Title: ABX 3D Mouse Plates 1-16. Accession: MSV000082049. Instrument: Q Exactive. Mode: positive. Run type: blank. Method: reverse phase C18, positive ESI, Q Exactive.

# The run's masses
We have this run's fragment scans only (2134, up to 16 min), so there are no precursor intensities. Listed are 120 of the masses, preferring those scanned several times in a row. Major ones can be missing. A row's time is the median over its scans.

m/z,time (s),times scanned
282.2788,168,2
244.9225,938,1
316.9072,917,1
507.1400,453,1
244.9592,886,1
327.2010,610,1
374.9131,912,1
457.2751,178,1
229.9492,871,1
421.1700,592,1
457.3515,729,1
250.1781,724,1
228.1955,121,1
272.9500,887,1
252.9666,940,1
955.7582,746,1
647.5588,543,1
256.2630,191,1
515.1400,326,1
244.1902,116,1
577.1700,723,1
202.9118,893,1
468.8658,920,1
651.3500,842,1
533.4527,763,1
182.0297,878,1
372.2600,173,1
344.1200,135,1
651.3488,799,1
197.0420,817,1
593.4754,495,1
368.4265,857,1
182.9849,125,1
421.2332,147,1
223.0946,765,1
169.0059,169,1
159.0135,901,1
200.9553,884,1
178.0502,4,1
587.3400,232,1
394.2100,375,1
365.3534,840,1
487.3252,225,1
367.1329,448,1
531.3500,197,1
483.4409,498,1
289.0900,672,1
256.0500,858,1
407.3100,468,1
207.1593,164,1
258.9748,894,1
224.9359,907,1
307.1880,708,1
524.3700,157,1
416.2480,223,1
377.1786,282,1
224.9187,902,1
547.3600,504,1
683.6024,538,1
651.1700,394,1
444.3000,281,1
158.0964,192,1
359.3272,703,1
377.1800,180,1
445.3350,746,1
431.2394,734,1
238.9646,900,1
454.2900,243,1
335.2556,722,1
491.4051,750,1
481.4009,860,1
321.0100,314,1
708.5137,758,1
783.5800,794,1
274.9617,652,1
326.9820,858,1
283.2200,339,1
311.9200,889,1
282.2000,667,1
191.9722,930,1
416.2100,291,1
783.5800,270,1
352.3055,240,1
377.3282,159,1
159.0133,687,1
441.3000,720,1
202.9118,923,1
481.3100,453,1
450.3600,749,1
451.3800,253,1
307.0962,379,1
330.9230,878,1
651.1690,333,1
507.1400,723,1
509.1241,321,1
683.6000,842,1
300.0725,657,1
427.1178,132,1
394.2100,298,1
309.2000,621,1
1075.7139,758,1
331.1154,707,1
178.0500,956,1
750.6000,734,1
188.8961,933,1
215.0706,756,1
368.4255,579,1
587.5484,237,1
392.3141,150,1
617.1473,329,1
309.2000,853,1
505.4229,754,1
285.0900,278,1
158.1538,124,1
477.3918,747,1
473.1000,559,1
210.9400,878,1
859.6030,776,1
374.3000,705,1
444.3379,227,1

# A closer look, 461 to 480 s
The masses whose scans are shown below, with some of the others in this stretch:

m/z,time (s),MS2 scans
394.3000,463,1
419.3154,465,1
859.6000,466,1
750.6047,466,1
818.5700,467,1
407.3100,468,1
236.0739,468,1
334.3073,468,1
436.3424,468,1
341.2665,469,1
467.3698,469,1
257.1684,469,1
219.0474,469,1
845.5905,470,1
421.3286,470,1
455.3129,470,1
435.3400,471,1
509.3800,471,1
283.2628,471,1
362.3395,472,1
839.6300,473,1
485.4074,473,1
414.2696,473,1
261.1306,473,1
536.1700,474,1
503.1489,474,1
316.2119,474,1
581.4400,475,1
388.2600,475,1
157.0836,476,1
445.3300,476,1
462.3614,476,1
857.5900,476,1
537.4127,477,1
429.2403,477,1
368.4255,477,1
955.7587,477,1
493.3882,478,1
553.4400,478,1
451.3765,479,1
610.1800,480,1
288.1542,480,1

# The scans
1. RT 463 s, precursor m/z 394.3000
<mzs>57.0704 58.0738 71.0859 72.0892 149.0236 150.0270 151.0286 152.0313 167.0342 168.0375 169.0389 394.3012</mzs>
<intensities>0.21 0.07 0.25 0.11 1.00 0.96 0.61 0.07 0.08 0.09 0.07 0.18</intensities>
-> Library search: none. No confident formula. Fragments with one fitting formula: 71.0859 C5H11+, 57.0704 C4H9+.

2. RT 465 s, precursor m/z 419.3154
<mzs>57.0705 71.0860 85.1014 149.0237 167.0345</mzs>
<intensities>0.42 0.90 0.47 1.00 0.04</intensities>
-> C26H43O4+; most likely C26H42O4 as [M+H]+. No structure assigned. (p = 0.99). Class: Benzene and substituted derivatives.
Assigned peaks: 57.0705 C4H9+; 71.0860 C5H11+; 85.1014 C6H13+; 149.0237 C8H5O3+; 167.0345 C8H7O4+

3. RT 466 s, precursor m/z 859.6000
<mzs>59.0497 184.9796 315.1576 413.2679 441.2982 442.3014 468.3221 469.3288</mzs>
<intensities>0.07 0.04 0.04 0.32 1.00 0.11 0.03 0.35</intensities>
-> Best ion formula, uncertain: C52H84NaO8+. Another ion of the same compound would help confirm this. (p = 0.64).
Assigned peaks: 59.0497 C3H7O+; 469.3288 C28H46NaO4+

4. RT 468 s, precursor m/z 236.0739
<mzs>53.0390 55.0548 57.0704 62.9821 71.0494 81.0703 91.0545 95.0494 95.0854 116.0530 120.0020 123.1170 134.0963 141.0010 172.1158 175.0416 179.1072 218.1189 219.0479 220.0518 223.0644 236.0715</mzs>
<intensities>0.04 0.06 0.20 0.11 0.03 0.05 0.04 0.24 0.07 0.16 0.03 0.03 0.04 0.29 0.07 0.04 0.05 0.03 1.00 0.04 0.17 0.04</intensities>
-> [M+NH4]+ of C12H10O2S, probably Diphenylsulfone, O=S(=O)(c1ccccc1)c1ccccc1. (p = 0.77).
Chance of each structure for C12H10O2S [M+NH4]+: Diphenylsulfone, O=S(=O)(c1ccccc1)c1ccccc1, p=0.77; other, p=0.23
Assigned peaks: 53.0390 C4H5+; 55.0548 C4H7+; 57.0704 C4H9+; 81.0703 C6H9+; 91.0545 C7H7+; 95.0494 C6H7O+; 95.0854 C7H11+; 141.0010 C6H5O2S+; 219.0479 C12H11O2S+

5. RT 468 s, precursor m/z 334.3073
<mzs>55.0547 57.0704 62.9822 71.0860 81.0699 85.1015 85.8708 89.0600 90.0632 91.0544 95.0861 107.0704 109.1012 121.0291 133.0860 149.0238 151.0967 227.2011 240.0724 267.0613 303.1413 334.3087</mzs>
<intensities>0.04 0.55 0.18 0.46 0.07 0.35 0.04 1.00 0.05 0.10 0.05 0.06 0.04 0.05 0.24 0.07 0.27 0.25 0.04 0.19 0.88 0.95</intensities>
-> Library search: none. No confident formula. Fragments with one fitting formula: 107.0704 C4H11O3+, 95.0861 C7H11+, 91.0544 C7H7+, 89.0600 C4H9O2+, 85.1015 C6H13+, 81.0699 C6H9+, 71.0860 C5H11+, 57.0704 C4H9+. Often a marker: 89.0600 (polyethylene glycol unit); isomers are possible.

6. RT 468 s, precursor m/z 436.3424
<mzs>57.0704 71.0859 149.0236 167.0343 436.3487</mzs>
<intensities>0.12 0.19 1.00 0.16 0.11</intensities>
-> C26H46NO4+; most likely C26H42O4 as [M+NH4]+. No structure assigned. (p = 0.93).
Chance of each structure for C26H42O4 [M+NH4]+: Dinonyl phthalate, CCCCCCCCCOC(=O)c1ccccc1C(=O)OCCCCCCCCC, p=0.11; Octyl decyl phthalate, CCCCCCCCCCOC(=O)c1ccccc1C(=O)OCCCCCCCC, p=0.05; 1-O-heptyl 2-O-undecyl benzene-1,2-dicarboxylate, CCCCCCCCCCCOC(=O)c1ccccc1C(=O)OCCCCCCC, p=0.04; bis(2-ethylheptyl) benzene-1,2-dicarboxylate, CCCCCC(CC)COC(=O)c1ccccc1C(=O)OCC(CC)CCCCC, p=0.03; other, p=0.77
Assigned peaks: 57.0704 C4H9+; 71.0859 C5H11+; 149.0236 C8H5O3+; 167.0343 C8H7O4+

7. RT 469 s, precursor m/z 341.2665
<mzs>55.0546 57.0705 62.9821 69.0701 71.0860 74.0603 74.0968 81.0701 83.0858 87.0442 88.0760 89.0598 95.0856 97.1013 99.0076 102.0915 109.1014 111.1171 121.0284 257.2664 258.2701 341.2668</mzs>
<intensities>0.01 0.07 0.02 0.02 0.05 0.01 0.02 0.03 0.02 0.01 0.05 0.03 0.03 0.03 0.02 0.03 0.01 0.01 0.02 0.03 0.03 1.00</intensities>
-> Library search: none. No confident formula. Fragments with one fitting formula: 111.1171 C8H15+, 109.1014 C8H13+, 99.0076 C4H3O3+, 97.1013 C7H13+, 95.0856 C7H11+, 89.0598 C4H9O2+, 88.0760 C4H10NO+, 87.0442 C4H7O2+, 83.0858 C6H11+, 81.0701 C6H9+, 74.0968 C4H12N+, 74.0603 C3H8NO+, 71.0860 C5H11+, 69.0701 C5H9+, 57.0705 C4H9+, 55.0546 C4H7+. Often a marker: 89.0598 (polyethylene glycol unit); isomers are possible.

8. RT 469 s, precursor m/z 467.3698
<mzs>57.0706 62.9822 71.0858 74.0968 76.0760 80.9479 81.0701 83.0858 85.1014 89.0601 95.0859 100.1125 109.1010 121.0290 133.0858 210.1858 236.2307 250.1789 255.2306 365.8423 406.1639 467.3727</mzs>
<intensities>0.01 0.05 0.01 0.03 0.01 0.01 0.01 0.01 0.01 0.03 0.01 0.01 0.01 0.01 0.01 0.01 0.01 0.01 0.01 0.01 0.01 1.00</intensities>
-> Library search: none. No confident formula. Fragments with one fitting formula: 109.1010 C8H13+, 100.1125 C6H14N+, 95.0859 C7H11+, 89.0601 C4H9O2+, 85.1014 C6H13+, 83.0858 C6H11+, 81.0701 C6H9+, 76.0760 C3H10NO+, 74.0968 C4H12N+, 71.0858 C5H11+, 57.0706 C4H9+. Often a marker: 89.0601 (polyethylene glycol unit); isomers are possible.

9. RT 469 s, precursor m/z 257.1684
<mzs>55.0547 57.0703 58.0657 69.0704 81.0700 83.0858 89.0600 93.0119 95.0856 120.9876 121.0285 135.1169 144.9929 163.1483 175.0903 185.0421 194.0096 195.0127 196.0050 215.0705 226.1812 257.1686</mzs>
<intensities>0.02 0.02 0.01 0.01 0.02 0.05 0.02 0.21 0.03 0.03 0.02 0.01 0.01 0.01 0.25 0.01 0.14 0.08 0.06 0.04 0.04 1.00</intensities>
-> Best ion formula, uncertain: C13H25N2OS+. (p = 0.59).
Chance of each structure for C13H24N2OS [M+H]+: cyclohexyl-(cyclohexylamino)carbamothioic S-acid, O=C(S)N(NC1CCCCC1)C1CCCCC1, p=0.07; ON(C(=S)NC1CCCCC1)C1CCCCC1, p=0.05; other, p=0.88
Assigned peaks: 55.0547 C4H7+; 57.0703 C4H9+; 69.0704 C5H9+; 81.0700 C6H9+; 83.0858 C6H11+; 95.0856 C7H11+; 175.0903 C7H15N2OS+; 257.1686 precursor

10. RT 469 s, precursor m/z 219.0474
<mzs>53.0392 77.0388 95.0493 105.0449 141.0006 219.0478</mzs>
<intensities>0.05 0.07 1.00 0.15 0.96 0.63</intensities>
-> Putatively Diphenylsulfone (C12H10O2S, [M+H]+): O=S(=O)(c1ccccc1)c1ccccc1.
Assigned peaks: 53.0392 C4H5+; 77.0388 C6H5+ phenyl; 95.0493 C6H7O+; 141.0006 C6H5O2S+; 219.0478 precursor

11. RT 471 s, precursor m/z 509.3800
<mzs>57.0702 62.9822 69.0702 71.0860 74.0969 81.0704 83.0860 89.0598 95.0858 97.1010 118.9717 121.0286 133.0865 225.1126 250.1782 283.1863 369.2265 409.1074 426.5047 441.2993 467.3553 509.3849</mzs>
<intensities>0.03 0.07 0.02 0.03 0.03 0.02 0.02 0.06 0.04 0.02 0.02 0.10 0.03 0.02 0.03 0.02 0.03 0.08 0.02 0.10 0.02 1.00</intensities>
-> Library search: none. No confident formula. Fragments with one fitting formula: 133.0865 C6H13O3+, 97.1010 C7H13+, 95.0858 C7H11+, 89.0598 C4H9O2+, 83.0860 C6H11+, 81.0704 C6H9+, 74.0969 C4H12N+, 71.0860 C5H11+, 69.0702 C5H9+, 57.0702 C4H9+. Often a marker: 133.0865 (polyethylene glycol unit), 89.0598 (polyethylene glycol unit); isomers are possible.

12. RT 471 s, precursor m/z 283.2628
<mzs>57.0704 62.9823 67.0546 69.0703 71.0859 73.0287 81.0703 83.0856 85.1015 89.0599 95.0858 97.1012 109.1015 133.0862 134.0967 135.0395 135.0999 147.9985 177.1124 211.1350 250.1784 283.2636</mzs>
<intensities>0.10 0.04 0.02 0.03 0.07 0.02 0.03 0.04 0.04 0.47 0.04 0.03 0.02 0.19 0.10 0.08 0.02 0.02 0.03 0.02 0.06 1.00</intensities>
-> Composition C18H35O2+; not identified further. (p = 1.00).
Assigned peaks: 57.0704 C4H9+; 67.0546 C5H7+; 69.0703 C5H9+; 71.0859 C5H11+; 73.0287 C3H5O2+; 81.0703 C6H9+; 83.0856 C6H11+; 85.1015 C6H13+; 95.0858 C7H11+; 97.1012 C7H13+; 109.1015 C8H13+; 283.2636 precursor

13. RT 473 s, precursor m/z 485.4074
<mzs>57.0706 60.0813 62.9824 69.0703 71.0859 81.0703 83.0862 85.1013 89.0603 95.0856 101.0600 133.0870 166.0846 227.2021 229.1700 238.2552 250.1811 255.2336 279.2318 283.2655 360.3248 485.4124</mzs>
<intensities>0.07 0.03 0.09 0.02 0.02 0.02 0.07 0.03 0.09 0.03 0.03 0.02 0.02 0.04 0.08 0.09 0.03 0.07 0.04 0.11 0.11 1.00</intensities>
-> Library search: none. No confident formula. Fragments with one fitting formula: 133.0870 C6H13O3+, 95.0856 C7H11+, 89.0603 C4H9O2+, 85.1013 C6H13+, 83.0862 C6H11+, 81.0703 C6H9+, 71.0859 C5H11+, 69.0703 C5H9+, 60.0813 C3H10N+, 57.0706 C4H9+. Often a marker: 133.0870 (polyethylene glycol unit), 89.0603 (polyethylene glycol unit); isomers are possible.

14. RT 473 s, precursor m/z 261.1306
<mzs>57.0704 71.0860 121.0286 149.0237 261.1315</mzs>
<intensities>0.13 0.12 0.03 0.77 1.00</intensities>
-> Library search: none. No confident formula. Fragments with one fitting formula: 71.0860 C5H11+, 57.0704 C4H9+.

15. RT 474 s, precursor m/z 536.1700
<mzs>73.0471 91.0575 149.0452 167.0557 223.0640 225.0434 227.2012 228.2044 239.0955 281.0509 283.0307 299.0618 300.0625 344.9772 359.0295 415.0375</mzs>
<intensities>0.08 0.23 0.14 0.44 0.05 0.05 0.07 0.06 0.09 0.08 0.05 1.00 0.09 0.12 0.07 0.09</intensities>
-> Reads as siloxane background ion. (p = 0.95)

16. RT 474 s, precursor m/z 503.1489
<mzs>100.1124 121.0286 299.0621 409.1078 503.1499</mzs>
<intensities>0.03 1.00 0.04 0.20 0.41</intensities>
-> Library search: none. Formula candidates: C24H27N2O8S+, score 0.10.

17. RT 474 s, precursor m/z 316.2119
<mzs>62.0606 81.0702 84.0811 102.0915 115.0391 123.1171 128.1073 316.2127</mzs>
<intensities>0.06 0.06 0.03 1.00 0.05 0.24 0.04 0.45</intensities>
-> C16H30NO5+; most likely C16H29NO5 as [M+H]+. No structure assigned. (p = 0.91).
Chance of each structure for C16H29NO5 [M+H]+: COC(=O)CCC(=O)OCCN1C(C)(C)CC(O)CC1(C)C, p=0.11; CC1(C)CC(OC(=O)CCCC(=O)O)CC(C)(C)N1CCO (in silico), p=0.03; COC(=O)CCC(=O)OC1CC(C)(C)N(CCO)C(C)(C)C1 (in silico), p=0.03; other, p=0.83
Assigned peaks: 62.0606 C2H8NO+; 81.0702 C6H9+; 102.0915 C5H12NO+; 115.0391 C5H7O3+; 123.1171 C9H15+; 316.2127 precursor

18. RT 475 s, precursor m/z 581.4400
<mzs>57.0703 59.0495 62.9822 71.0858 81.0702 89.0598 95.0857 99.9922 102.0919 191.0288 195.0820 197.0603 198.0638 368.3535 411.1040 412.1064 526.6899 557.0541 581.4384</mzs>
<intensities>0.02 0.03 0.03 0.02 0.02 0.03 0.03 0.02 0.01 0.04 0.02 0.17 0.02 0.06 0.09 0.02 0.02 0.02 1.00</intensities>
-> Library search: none. No confident formula. Fragments with one fitting formula: 102.0919 C5H12NO+, 95.0857 C7H11+, 89.0598 C4H9O2+, 81.0702 C6H9+, 71.0858 C5H11+, 59.0495 C3H7O+, 57.0703 C4H9+.

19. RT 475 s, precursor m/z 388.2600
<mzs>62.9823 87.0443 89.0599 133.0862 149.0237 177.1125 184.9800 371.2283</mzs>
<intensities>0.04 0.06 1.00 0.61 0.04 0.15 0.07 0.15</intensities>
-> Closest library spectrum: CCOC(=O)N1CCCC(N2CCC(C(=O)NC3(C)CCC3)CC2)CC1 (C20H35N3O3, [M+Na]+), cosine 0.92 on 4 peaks; too weak to name it. Formula candidates: C20H39NO4P+, score 0.16. Fragments with one fitting formula: 89.0599 C4H9O2+, 87.0443 C4H7O2+. Often a marker: 89.0599 (polyethylene glycol unit); isomers are possible.

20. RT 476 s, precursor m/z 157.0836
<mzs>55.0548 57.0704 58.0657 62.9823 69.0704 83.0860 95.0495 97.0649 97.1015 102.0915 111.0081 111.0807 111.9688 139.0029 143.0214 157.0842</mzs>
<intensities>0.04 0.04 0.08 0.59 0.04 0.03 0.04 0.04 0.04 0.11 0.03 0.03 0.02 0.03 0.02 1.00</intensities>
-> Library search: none. No confident formula. Fragments with one fitting formula: 57.0704 C4H9+.

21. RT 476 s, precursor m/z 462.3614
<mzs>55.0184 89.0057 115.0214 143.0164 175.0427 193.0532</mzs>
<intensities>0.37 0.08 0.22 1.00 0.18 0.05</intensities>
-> Tentatively methyl 3-(3-octadecoxy-3-oxopropyl)sulfanylpropanoate, CCCCCCCCCCCCCCCCCCOC(=O)CCSCCC(=O)OC or a related isomer (C25H48O4S, [M+NH4]+). (p = 0.52).
Chance of each structure for C25H48O4S [M+NH4]+: methyl 3-(3-octadecoxy-3-oxopropyl)sulfanylpropanoate, CCCCCCCCCCCCCCCCCCOC(=O)CCSCCC(=O)OC, p=0.41; other, p=0.59
Assigned peaks: 55.0184 C3H3O+; 89.0057 C3H5OS+; 115.0214 C5H7OS+; 143.0164 C6H7O2S+; 175.0427 C7H11O3S+; 193.0532 C7H13O4S+

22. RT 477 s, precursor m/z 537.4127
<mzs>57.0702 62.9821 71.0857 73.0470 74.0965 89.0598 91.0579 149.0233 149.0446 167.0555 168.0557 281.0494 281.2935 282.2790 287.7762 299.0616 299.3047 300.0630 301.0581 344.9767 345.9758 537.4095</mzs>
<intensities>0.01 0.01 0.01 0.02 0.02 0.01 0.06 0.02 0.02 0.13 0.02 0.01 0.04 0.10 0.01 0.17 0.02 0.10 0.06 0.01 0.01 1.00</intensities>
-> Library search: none. No confident formula. Fragments with one fitting formula: 89.0598 C4H9O2+, 74.0965 C4H12N+, 71.0857 C5H11+, 57.0702 C4H9+.

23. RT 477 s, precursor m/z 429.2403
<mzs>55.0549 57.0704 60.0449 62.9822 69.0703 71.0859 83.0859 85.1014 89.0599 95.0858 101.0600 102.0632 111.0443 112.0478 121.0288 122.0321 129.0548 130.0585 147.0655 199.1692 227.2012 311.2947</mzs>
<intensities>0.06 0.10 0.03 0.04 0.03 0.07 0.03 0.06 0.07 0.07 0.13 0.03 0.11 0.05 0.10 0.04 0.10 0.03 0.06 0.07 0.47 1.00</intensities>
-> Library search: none. No confident formula. Fragments with one fitting formula: 95.0858 C7H11+, 89.0599 C4H9O2+, 85.1014 C6H13+, 71.0859 C5H11+, 57.0704 C4H9+, 55.0549 C4H7+.

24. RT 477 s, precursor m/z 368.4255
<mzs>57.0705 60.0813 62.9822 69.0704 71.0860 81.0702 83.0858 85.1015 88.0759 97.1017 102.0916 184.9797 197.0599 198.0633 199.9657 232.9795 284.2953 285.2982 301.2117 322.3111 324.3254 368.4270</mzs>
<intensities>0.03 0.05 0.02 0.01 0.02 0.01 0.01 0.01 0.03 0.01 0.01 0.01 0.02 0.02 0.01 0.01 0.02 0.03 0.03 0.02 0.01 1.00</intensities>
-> Best ion formula, uncertain: C25H54N+.

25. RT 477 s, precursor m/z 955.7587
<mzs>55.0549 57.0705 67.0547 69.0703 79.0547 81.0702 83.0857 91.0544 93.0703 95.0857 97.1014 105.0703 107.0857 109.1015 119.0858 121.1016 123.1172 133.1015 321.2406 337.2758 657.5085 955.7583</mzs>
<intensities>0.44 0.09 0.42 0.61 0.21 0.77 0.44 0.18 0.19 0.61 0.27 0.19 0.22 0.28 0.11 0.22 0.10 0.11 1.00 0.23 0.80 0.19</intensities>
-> Best ion formula, uncertain: C57H104NaO9+.
Assigned peaks: 55.0549 C4H7+; 57.0705 C4H9+; 67.0547 C5H7+; 69.0703 C5H9+; 79.0547 C6H7+; 81.0702 C6H9+; 83.0857 C6H11+; 91.0544 C7H7+; 93.0703 C7H9+; 95.0857 C7H11+; 97.1014 C7H13+; 105.0703 C8H9+; 107.0857 C8H11+; 109.1015 C8H13+; 119.0858 C9H11+; 121.1016 C9H13+; 123.1172 C9H15+; 133.1015 C10H13+; 321.2406 C18H34NaO3+; 337.2758 C21H37O3+; 955.7583 precursor

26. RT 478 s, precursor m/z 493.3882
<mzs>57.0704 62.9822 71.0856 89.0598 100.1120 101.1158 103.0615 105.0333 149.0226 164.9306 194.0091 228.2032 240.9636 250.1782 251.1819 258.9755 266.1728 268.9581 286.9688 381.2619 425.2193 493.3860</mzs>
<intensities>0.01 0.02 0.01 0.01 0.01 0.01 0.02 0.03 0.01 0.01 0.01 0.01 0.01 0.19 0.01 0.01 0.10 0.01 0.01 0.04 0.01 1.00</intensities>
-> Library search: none. No confident formula. Fragments with one fitting formula: 100.1120 C6H14N+, 89.0598 C4H9O2+, 57.0704 C4H9+.

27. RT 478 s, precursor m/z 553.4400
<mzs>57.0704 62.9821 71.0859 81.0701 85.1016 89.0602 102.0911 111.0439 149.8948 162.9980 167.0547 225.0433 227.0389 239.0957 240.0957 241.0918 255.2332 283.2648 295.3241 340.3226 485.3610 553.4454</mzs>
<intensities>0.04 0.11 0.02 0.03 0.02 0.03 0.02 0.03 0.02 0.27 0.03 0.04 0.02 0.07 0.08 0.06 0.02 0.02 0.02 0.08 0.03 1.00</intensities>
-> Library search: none. No confident formula. Fragments with one fitting formula: 89.0602 C4H9O2+, 85.1016 C6H13+, 81.0701 C6H9+, 71.0859 C5H11+, 57.0704 C4H9+.

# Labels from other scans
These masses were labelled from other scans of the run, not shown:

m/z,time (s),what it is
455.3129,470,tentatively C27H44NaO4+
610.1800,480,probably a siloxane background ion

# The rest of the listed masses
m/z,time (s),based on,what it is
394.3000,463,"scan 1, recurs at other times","not assigned (perhaps background, or a peak's tail)"
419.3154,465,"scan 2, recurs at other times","probably C26H42O4 [M+H]+ (perhaps background, or a peak's tail)"
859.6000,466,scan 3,tentatively C52H84NaO8+
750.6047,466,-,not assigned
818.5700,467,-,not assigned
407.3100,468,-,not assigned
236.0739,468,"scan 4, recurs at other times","likely Diphenylsulfone, C12H10O2S [M+NH4]+, usually a lab contaminant (perhaps background, or a peak's tail)"
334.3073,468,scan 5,not assigned
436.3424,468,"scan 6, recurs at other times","probably C26H42O4 [M+NH4]+ (perhaps background, or a peak's tail)"
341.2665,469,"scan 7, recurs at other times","not assigned (perhaps background, or a peak's tail)"
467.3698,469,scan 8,not assigned
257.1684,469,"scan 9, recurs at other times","tentatively C13H25N2OS+ (perhaps background, or a peak's tail)"
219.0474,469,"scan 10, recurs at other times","putatively Diphenylsulfone, C12H10O2S [M+H]+, usually a lab contaminant (perhaps background, or a peak's tail)"
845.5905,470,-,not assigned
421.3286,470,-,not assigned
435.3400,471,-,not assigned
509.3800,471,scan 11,not assigned
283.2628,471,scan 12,C18H35O2+
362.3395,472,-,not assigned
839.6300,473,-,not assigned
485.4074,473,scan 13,not assigned
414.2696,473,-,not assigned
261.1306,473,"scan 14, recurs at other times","not assigned (perhaps background, or a peak's tail)"
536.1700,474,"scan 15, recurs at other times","probably a siloxane background ion (perhaps background, or a peak's tail)"
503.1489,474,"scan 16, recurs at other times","not assigned (perhaps background, or a peak's tail)"
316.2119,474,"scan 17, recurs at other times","probably C16H29NO5 [M+H]+ (perhaps background, or a peak's tail)"
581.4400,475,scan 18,not assigned
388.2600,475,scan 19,not assigned
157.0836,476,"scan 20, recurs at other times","not assigned (perhaps background, or a peak's tail)"
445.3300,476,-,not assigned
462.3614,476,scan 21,"tentatively methyl 3-(3-octadecoxy-3-oxopropyl)sulfanylpropanoate or an isomer, C25H48O4S [M+NH4]+, usually a lab contaminant"
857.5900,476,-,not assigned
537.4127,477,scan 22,not assigned
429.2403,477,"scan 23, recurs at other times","not assigned (perhaps background, or a peak's tail)"
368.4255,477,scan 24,tentatively C25H54N+
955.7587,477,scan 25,tentatively C57H104NaO9+
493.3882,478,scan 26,not assigned
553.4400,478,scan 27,not assigned
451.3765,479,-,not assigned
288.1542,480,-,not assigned